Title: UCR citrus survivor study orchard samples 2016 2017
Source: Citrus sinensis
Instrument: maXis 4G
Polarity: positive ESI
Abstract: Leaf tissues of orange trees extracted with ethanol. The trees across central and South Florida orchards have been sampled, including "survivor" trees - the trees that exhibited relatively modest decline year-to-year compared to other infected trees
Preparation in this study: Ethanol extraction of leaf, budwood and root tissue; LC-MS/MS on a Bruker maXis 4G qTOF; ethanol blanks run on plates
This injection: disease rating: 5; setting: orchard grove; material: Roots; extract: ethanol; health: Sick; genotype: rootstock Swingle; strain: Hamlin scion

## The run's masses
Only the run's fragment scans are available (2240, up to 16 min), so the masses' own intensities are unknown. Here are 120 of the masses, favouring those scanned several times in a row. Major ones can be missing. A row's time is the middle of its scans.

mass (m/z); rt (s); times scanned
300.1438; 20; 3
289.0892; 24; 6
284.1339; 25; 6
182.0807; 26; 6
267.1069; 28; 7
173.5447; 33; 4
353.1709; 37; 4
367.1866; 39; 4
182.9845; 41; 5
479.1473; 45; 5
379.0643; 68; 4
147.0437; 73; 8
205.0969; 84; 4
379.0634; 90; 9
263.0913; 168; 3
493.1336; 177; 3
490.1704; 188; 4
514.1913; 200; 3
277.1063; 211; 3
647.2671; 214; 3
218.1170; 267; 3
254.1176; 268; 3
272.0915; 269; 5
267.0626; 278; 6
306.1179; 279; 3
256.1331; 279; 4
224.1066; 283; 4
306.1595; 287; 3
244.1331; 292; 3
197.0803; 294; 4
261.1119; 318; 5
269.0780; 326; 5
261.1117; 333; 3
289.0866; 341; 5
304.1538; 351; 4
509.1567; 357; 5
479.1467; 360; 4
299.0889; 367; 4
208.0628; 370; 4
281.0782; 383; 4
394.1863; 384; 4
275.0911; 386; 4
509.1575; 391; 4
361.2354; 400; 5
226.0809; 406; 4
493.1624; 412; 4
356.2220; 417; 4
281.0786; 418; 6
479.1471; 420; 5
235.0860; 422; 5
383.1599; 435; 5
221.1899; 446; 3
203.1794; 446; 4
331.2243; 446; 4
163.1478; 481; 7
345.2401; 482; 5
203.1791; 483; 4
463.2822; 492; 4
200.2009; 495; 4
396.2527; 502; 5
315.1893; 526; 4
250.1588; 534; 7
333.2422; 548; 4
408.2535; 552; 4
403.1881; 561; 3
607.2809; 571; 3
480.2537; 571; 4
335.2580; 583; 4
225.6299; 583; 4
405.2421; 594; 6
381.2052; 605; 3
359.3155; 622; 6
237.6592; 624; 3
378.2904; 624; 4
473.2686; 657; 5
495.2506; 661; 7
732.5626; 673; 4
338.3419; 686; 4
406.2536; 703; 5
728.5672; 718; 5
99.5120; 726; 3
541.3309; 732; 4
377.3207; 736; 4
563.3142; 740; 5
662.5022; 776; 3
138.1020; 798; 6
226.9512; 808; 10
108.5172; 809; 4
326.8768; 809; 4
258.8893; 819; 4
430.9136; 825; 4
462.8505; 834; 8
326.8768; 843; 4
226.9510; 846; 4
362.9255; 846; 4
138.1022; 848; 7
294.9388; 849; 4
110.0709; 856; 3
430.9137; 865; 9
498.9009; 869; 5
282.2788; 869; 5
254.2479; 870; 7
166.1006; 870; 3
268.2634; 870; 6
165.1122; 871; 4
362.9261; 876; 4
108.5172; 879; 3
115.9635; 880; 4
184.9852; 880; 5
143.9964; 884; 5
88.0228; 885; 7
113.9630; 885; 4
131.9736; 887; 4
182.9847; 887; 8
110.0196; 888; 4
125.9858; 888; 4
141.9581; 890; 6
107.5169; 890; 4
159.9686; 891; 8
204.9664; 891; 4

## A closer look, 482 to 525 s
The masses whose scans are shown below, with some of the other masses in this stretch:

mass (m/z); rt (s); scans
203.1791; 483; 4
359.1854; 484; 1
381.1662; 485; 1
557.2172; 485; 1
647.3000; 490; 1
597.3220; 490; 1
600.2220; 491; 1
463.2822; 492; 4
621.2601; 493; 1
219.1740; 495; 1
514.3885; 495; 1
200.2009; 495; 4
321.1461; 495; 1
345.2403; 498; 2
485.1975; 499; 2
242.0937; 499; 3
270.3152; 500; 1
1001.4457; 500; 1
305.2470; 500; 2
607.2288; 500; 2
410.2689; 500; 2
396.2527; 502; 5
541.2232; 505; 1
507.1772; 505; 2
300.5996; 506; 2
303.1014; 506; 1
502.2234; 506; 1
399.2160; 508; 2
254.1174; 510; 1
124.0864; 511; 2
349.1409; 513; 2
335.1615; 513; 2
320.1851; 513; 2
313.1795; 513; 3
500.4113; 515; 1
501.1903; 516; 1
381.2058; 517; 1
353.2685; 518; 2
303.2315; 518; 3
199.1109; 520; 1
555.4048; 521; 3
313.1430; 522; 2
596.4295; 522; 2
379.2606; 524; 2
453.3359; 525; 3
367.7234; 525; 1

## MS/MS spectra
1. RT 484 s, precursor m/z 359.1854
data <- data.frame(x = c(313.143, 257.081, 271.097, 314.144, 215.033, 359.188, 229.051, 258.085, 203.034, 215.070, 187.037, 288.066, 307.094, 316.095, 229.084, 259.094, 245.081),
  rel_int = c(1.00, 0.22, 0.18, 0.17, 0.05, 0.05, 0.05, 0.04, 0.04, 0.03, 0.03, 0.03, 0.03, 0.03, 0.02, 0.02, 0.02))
C21H27O5+; most likely C21H26O5 as [M+H]+. No structure assigned. Estimated probability 0.96.
Peak assignments:
  215.033 = C12H7O4+
  229.051 = C13H9O4+
  257.081 = C15H13O4+
  271.097 = C16H15O4+ loss of C5H12O
  313.143 = C19H21O4+ loss of C2H6O
  359.188 = C21H27O5+ (precursor)

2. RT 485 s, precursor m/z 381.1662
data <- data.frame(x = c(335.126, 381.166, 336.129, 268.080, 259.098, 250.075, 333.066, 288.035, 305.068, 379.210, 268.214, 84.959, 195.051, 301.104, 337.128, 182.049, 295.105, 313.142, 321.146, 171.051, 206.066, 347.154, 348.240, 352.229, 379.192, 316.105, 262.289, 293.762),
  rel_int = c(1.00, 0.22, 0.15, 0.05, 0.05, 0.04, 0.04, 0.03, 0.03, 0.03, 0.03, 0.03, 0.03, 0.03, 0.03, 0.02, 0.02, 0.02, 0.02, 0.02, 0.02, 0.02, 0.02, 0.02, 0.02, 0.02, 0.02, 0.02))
Appears at about the same time as scan 1, and together they fit one molecule, C21H26O5, as [M+H]+ there and [M+Na]+ here. So this ion is probably C21H26NaO5+.
Peak assignments:
  335.126 = C19H20NaO4+ loss of C2H6O
  381.166 = C21H26NaO5+ (precursor)

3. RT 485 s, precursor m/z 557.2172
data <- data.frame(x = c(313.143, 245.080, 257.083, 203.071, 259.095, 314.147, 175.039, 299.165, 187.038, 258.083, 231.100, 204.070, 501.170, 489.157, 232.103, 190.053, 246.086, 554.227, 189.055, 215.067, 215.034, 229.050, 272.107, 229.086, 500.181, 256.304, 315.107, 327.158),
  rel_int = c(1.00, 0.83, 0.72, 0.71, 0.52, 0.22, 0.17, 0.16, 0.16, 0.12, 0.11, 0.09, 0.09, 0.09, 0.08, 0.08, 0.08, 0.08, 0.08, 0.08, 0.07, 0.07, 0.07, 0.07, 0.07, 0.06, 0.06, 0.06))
C33H33O8+; most likely C33H32O8 as [M+H]+. No structure assigned. Estimated probability 0.92. Likely class: Coumarins and derivatives.
Peak assignments:
  175.039 = C10H7O3+
  187.038 = C11H7O3+
  189.055 = C11H9O3+
  203.071 = C12H11O3+
  215.034 = C12H7O4+
  229.050 = C13H9O4+
  229.086 = C14H13O3+
  231.100 = C14H15O3+
  245.080 = C14H13O4+
  259.095 = C15H15O4+
  299.165 = C19H23O3+
  313.143 = C19H21O4+
  315.107 = C14H19O8+
  327.158 = C20H23O4+
  489.157 = C28H25O8+ loss of C5H8
Possible structures for C33H32O8 [M+H]+ (probability):
  C=CC(C)(C)c1c2c(c(OC3c4c(ccc5ccc(=O)oc45)OC(C)(C)C3O)c3ccc(=O)oc13)C=CC(C)(C)O2 (18%)
  something else (82%)

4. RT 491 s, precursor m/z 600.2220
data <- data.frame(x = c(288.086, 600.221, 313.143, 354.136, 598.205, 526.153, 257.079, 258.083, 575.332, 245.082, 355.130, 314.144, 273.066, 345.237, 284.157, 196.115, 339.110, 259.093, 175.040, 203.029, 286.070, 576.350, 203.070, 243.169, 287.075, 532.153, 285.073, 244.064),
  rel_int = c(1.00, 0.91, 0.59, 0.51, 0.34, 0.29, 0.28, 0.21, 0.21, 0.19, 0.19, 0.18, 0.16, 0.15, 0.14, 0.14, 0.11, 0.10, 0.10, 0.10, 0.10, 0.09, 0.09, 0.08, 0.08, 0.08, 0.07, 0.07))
C34H34NO9+; most likely C34H33NO9 as [M+H]+. No structure assigned. Estimated probability 0.92. Likely class: Quinolines and derivatives.
Peak assignments:
  175.040 = C10H7O3+
  203.070 = C12H11O3+
  244.064 = C6H14NO9+
  245.082 = C14H13O4+
  257.079 = C15H13O4+
  258.083 = C7H16NO9+
  285.073 = C16H13O5+
  286.070 = C15H12NO5+
  287.075 = C12H15O8+
  288.086 = C15H14NO5+
  313.143 = C19H21O4+
  354.136 = C20H20NO5+
  355.130 = C24H19O3+
  526.153 = C30H24NO8+ loss of C4H10O
  600.221 = C34H34NO9+ (precursor)

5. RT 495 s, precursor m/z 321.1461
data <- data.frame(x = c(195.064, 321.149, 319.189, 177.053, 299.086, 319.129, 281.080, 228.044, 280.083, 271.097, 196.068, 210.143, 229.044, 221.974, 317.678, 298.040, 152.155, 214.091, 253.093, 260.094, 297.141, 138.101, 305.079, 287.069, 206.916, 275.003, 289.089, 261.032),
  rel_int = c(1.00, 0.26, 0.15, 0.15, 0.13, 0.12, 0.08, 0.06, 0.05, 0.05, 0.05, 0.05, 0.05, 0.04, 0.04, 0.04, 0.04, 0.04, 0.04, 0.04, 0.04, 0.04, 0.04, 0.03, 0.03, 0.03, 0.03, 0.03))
Best ion formula, uncertain: C19H22NaO3+. This ion alone may not settle the call. Much of the strong signal is not assigned to this ion.

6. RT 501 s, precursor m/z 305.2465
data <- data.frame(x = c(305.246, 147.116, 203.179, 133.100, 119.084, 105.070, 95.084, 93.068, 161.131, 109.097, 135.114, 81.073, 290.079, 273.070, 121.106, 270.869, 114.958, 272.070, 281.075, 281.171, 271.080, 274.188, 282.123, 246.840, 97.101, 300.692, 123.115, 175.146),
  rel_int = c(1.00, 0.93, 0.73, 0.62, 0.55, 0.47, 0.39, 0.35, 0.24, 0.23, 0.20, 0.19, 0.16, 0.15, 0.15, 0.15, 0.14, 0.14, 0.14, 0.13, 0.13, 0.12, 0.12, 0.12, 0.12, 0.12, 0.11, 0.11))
Composition C20H33O2+; not identified further. Estimated probability 0.99.
Peak assignments:
  93.068 = C7H9+
  95.084 = C7H11+
  97.101 = C7H13+
  105.070 = C8H9+
  133.100 = C10H13+
  147.116 = C11H15+
  161.131 = C12H17+
  203.179 = C15H23+
  305.246 = C20H33O2+ (precursor)

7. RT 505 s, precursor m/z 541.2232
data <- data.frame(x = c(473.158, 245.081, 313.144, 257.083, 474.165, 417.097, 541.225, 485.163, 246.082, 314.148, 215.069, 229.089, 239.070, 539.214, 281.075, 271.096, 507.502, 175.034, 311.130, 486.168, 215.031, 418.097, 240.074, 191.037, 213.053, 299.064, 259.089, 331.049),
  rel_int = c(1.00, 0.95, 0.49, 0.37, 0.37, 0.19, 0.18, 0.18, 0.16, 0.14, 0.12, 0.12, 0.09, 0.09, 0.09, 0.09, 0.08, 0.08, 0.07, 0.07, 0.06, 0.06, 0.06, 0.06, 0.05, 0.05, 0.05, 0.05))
C33H33O7+; most likely C33H32O7 as [M+H]+. No structure assigned. Estimated probability 0.96. Likely class: Coumarins and derivatives.
Peak assignments:
  213.053 = C13H9O3+
  215.069 = C13H11O3+
  239.070 = C15H11O3+
  245.081 = C14H13O4+
  257.083 = C15H13O4+
  271.096 = C16H15O4+
  311.130 = C19H19O4+
  313.144 = C19H21O4+
  417.097 = C24H17O7+
  473.158 = C28H25O7+ loss of C5H8
  541.225 = C33H33O7+ (precursor)

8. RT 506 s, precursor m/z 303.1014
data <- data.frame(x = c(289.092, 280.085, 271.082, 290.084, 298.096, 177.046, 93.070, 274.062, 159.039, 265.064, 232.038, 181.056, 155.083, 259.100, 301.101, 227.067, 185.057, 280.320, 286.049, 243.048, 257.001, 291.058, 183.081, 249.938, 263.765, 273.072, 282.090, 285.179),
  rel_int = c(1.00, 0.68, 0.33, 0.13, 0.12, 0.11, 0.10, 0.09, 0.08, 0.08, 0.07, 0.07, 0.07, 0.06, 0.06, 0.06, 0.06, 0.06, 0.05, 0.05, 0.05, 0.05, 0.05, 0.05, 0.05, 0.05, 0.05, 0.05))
Best ion formula, uncertain: C20H15O3+. Much of the strong signal is not assigned to this ion.

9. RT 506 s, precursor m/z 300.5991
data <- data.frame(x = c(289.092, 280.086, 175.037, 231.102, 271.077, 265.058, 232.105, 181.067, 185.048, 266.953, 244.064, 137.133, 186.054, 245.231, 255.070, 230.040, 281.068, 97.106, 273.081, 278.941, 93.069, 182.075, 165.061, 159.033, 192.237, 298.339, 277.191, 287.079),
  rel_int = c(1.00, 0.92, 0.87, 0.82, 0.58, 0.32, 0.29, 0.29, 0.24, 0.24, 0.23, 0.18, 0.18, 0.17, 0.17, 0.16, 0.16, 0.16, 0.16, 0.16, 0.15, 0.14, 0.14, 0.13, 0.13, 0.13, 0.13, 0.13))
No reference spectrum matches. No formula scored well. Small ions: 93.069 C7H9+.

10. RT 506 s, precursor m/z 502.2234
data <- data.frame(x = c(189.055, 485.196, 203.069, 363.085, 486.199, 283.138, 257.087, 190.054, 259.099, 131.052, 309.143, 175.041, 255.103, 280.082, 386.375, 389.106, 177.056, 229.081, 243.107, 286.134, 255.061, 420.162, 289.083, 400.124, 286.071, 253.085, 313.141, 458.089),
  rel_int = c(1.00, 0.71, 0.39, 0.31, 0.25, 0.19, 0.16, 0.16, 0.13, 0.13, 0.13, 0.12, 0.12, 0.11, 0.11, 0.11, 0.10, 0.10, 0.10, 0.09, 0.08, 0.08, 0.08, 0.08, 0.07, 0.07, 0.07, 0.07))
C30H32NO6+; most likely C30H28O6 as [M+NH4]+. No structure assigned. A better scan would help confirm this. Estimated probability 0.92.
Peak assignments:
  189.055 = C11H9O3+
  203.069 = C12H11O3+
  253.085 = C16H13O3+
  280.082 = C13H14NO6+
  286.071 = C15H12NO5+
  289.083 = C19H13O3+
  313.141 = C19H21O4+
  363.085 = C21H15O6+
  420.162 = C28H22NO3+
  485.196 = C30H29O6+ loss of NH3

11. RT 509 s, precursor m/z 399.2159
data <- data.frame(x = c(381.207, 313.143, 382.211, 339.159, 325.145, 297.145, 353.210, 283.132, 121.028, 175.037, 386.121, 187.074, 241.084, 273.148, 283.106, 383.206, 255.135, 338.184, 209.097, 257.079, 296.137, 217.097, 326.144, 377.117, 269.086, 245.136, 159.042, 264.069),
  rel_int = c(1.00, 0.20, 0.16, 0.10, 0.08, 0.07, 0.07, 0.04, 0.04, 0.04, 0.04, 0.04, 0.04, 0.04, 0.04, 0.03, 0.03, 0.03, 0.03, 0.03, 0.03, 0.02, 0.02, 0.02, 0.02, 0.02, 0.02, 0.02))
Composition C24H31O5+; not identified further. Estimated probability 1.00.
Peak assignments:
  121.028 = C7H5O2+
  283.132 = C18H19O3+
  313.143 = C19H21O4+ loss of C5H10O
  325.145 = C20H21O4+ loss of C4H10O
  339.159 = C21H23O4+ loss of C3H8O
  353.210 = C23H29O3+ loss of CH2O2
  381.207 = C24H29O4+ loss of H2O

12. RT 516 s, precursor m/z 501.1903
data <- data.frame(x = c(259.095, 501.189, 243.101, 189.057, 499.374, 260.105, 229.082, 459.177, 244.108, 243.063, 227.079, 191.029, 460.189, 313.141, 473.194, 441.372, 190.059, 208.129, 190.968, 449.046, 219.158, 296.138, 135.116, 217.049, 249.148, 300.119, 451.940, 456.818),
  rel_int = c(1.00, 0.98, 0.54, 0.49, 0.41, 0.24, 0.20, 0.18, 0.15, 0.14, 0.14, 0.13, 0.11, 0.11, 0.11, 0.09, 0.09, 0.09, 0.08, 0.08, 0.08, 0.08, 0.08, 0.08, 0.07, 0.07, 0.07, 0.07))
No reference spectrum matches. No formula scored well. Neutral losses: CO to 473.194, C2H2O to 459.177.

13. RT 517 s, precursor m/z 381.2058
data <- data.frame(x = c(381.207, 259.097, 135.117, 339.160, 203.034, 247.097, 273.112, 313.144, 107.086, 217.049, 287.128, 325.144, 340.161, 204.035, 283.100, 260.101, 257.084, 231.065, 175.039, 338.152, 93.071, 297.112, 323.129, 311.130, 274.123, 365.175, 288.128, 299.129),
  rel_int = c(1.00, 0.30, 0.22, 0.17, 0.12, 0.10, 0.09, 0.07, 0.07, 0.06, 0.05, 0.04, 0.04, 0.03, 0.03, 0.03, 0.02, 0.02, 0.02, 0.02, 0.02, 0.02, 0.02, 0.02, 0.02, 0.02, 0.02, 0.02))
C24H29O4+; most likely C24H28O4 as [M+H]+. No structure assigned. Estimated probability 0.76.
Peak assignments:
  93.071 = C7H9+
  107.086 = C8H11+
  135.117 = C10H15+
  175.039 = C10H7O3+
  203.034 = C11H7O4+
  217.049 = C12H9O4+
  231.065 = C13H11O4+
  247.097 = C14H15O4+
  259.097 = C15H15O4+
  273.112 = C16H17O4+
  287.128 = C17H19O4+ loss of C7H10
  297.112 = C18H17O4+ loss of C6H12
  299.129 = C18H19O4+ loss of C6H10
  313.144 = C19H21O4+ loss of C5H8
  323.129 = C20H19O4+ loss of C4H10
  325.144 = C20H21O4+ loss of C4H8
  339.160 = C21H23O4+ loss of C3H6
  365.175 = C23H25O4+ loss of CH4
  381.207 = C24H29O4+ (precursor)
Possible structures for C24H28O4 [M+H]+ (probability):
  Kinocoumarin, C=CC(C)(C)C1=Cc2c(c(C(C)(C)C=C)c3oc(=O)ccc3c2O)OC1(C)C (8%)
  Clausarin, C=CC(C)(C)c1cc2c(O)c3c(c(C(C)(C)C=C)c2oc1=O)OC(C)(C)C=C3 (6%)
  something else (86%)

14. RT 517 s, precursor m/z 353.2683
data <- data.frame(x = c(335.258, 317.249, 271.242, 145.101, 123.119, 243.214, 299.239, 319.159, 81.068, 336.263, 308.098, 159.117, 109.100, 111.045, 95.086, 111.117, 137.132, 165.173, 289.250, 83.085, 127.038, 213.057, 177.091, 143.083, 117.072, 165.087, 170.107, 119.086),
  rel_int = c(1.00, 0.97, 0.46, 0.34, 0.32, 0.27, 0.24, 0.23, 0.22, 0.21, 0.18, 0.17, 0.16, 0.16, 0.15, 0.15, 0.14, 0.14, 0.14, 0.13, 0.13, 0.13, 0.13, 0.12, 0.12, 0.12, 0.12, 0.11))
C21H37O4+; most likely C21H36O4 as [M+H]+. No structure assigned. Estimated probability 0.81.
Peak assignments:
  81.068 = C6H9+
  83.085 = C6H11+
  95.086 = C7H11+
  109.100 = C8H13+
  111.045 = C6H7O2+
  111.117 = C8H15+
  119.086 = C9H11+
  127.038 = C6H7O3+
  137.132 = C10H17+
  145.101 = C11H13+
  159.117 = C12H15+
  177.091 = C11H13O2+
  271.242 = C20H31+
  289.250 = C20H33O+ loss of CH2O2 + H2O
  299.239 = C21H31O+ loss of 3 H2O
  317.249 = C21H33O2+ loss of 2 H2O
  335.258 = C21H35O3+ loss of H2O

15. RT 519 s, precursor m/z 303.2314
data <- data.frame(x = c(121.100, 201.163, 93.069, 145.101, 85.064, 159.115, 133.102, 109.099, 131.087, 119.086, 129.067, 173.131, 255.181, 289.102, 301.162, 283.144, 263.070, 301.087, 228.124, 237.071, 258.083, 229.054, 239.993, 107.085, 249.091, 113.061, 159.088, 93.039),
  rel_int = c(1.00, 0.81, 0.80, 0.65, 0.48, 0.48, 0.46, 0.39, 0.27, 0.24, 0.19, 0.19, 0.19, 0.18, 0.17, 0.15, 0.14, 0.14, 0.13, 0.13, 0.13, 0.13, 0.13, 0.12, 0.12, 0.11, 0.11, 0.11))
Composition C20H31O2+; not identified further. Estimated probability 1.00.
Peak assignments:
  85.064 = C5H9O+
  93.069 = C7H9+
  107.085 = C8H11+
  113.061 = C6H9O2+
  119.086 = C9H11+
  121.100 = C9H13+
  133.102 = C10H13+
  145.101 = C11H13+
  159.115 = C12H15+
  173.131 = C13H17+
  201.163 = C15H21+

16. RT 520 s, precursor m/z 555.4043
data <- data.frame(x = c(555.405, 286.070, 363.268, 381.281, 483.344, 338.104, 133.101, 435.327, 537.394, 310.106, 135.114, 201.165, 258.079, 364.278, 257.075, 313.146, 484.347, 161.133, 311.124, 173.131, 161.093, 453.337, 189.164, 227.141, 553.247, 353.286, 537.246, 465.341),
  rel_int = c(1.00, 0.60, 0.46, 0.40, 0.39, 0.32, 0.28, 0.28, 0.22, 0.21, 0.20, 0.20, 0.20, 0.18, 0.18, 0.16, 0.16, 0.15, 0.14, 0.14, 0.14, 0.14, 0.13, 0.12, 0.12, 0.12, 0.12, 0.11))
Composition C35H55O5+; not identified further.

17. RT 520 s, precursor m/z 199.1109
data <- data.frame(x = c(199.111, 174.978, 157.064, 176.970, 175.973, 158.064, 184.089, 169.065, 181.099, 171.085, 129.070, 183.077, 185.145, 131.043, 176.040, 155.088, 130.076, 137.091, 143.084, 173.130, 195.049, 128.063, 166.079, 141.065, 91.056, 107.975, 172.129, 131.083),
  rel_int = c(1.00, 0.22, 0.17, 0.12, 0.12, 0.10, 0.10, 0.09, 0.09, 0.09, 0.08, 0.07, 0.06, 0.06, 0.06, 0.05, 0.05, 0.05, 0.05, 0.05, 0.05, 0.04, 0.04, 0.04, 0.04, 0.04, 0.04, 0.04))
Best ion formula, uncertain: C14H15O+.

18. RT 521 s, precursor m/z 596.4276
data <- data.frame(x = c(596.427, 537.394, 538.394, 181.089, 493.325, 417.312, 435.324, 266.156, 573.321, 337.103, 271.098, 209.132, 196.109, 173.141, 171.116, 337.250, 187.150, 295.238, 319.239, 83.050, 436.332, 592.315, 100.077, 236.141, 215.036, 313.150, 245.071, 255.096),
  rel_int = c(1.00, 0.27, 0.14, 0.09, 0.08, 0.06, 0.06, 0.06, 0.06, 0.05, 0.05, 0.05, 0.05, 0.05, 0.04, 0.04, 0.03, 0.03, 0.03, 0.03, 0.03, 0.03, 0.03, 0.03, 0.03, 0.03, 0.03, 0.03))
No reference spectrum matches. No formula scored well. Small ions: 100.077 C5H10NO+.

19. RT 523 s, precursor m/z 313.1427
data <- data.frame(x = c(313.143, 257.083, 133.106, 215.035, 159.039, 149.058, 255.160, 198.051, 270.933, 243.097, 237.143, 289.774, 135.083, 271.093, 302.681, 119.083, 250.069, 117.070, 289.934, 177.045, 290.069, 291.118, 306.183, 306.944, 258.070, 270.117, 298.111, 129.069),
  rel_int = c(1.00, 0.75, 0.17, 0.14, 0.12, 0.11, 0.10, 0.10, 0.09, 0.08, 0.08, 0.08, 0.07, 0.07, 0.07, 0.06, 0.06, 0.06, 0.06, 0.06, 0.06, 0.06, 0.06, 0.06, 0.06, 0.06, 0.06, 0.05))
C19H21O4+; most likely C19H20O4 as [M+H]+. No structure assigned. Estimated probability 0.79.
Peak assignments:
  117.070 = C9H9+
  129.069 = C10H9+
  149.058 = C9H9O2+
  215.035 = C12H7O4+ loss of C7H14
  257.083 = C15H13O4+ loss of C4H8
  313.143 = C19H21O4+ (precursor)

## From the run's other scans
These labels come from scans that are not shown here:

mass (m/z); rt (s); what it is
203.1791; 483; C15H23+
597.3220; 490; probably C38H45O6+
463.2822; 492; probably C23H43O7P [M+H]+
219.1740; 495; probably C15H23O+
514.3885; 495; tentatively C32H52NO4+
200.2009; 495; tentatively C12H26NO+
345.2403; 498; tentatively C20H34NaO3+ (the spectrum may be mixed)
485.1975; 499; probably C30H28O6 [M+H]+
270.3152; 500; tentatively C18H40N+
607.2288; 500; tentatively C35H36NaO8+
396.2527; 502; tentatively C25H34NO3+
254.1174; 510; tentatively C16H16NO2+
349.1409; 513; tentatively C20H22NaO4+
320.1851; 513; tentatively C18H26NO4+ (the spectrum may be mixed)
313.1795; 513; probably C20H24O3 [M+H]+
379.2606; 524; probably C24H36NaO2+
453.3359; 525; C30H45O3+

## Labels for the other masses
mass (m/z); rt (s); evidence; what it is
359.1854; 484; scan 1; probably C21H26O5 [M+H]+
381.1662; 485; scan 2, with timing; probably [M+Na]+ of the molecule that gives 359.1854 (C21H26O5)
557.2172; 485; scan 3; probably C33H32O8 [M+H]+
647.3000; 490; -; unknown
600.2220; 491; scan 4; probably C34H33NO9 [M+H]+
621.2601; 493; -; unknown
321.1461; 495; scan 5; tentatively C19H22NaO3+ (the spectrum may be mixed)
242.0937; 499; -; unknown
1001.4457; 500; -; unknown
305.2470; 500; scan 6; C20H33O2+
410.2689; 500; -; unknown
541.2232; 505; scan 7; probably C33H32O7 [M+H]+
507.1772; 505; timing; probably [M+Na]+ of the molecule that gives 502.2234 (C30H28O6)
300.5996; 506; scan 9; unknown
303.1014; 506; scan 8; tentatively C20H15O3+ (the spectrum may be mixed)
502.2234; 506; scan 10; probably C30H28O6 [M+NH4]+
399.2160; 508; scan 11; C24H31O5+
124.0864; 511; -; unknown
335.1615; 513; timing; probably [M+Na]+ of the molecule that gives 313.1795 (C20H24O3)
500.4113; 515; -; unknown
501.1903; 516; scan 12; unknown
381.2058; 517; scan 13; probably C24H28O4 [M+H]+
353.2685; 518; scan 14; probably C21H36O4 [M+H]+
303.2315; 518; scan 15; C20H31O2+
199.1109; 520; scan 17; tentatively C14H15O+
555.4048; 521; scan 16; probably C35H55O5+
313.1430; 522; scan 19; probably C19H20O4 [M+H]+
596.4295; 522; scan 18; unknown
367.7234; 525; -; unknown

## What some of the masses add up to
- At 484 s, 2 masses probably come from one molecule, C21H26O5: 359.1854 [M+H]+ and 381.1662 [M+Na]+.
- At 506 s, 2 masses probably come from one molecule, C30H28O6: 502.2234 [M+NH4]+ and 507.1772 [M+Na]+.
- At 513 s, 2 masses probably come from one molecule, C20H24O3: 313.1795 [M+H]+ and 335.1615 [M+Na]+.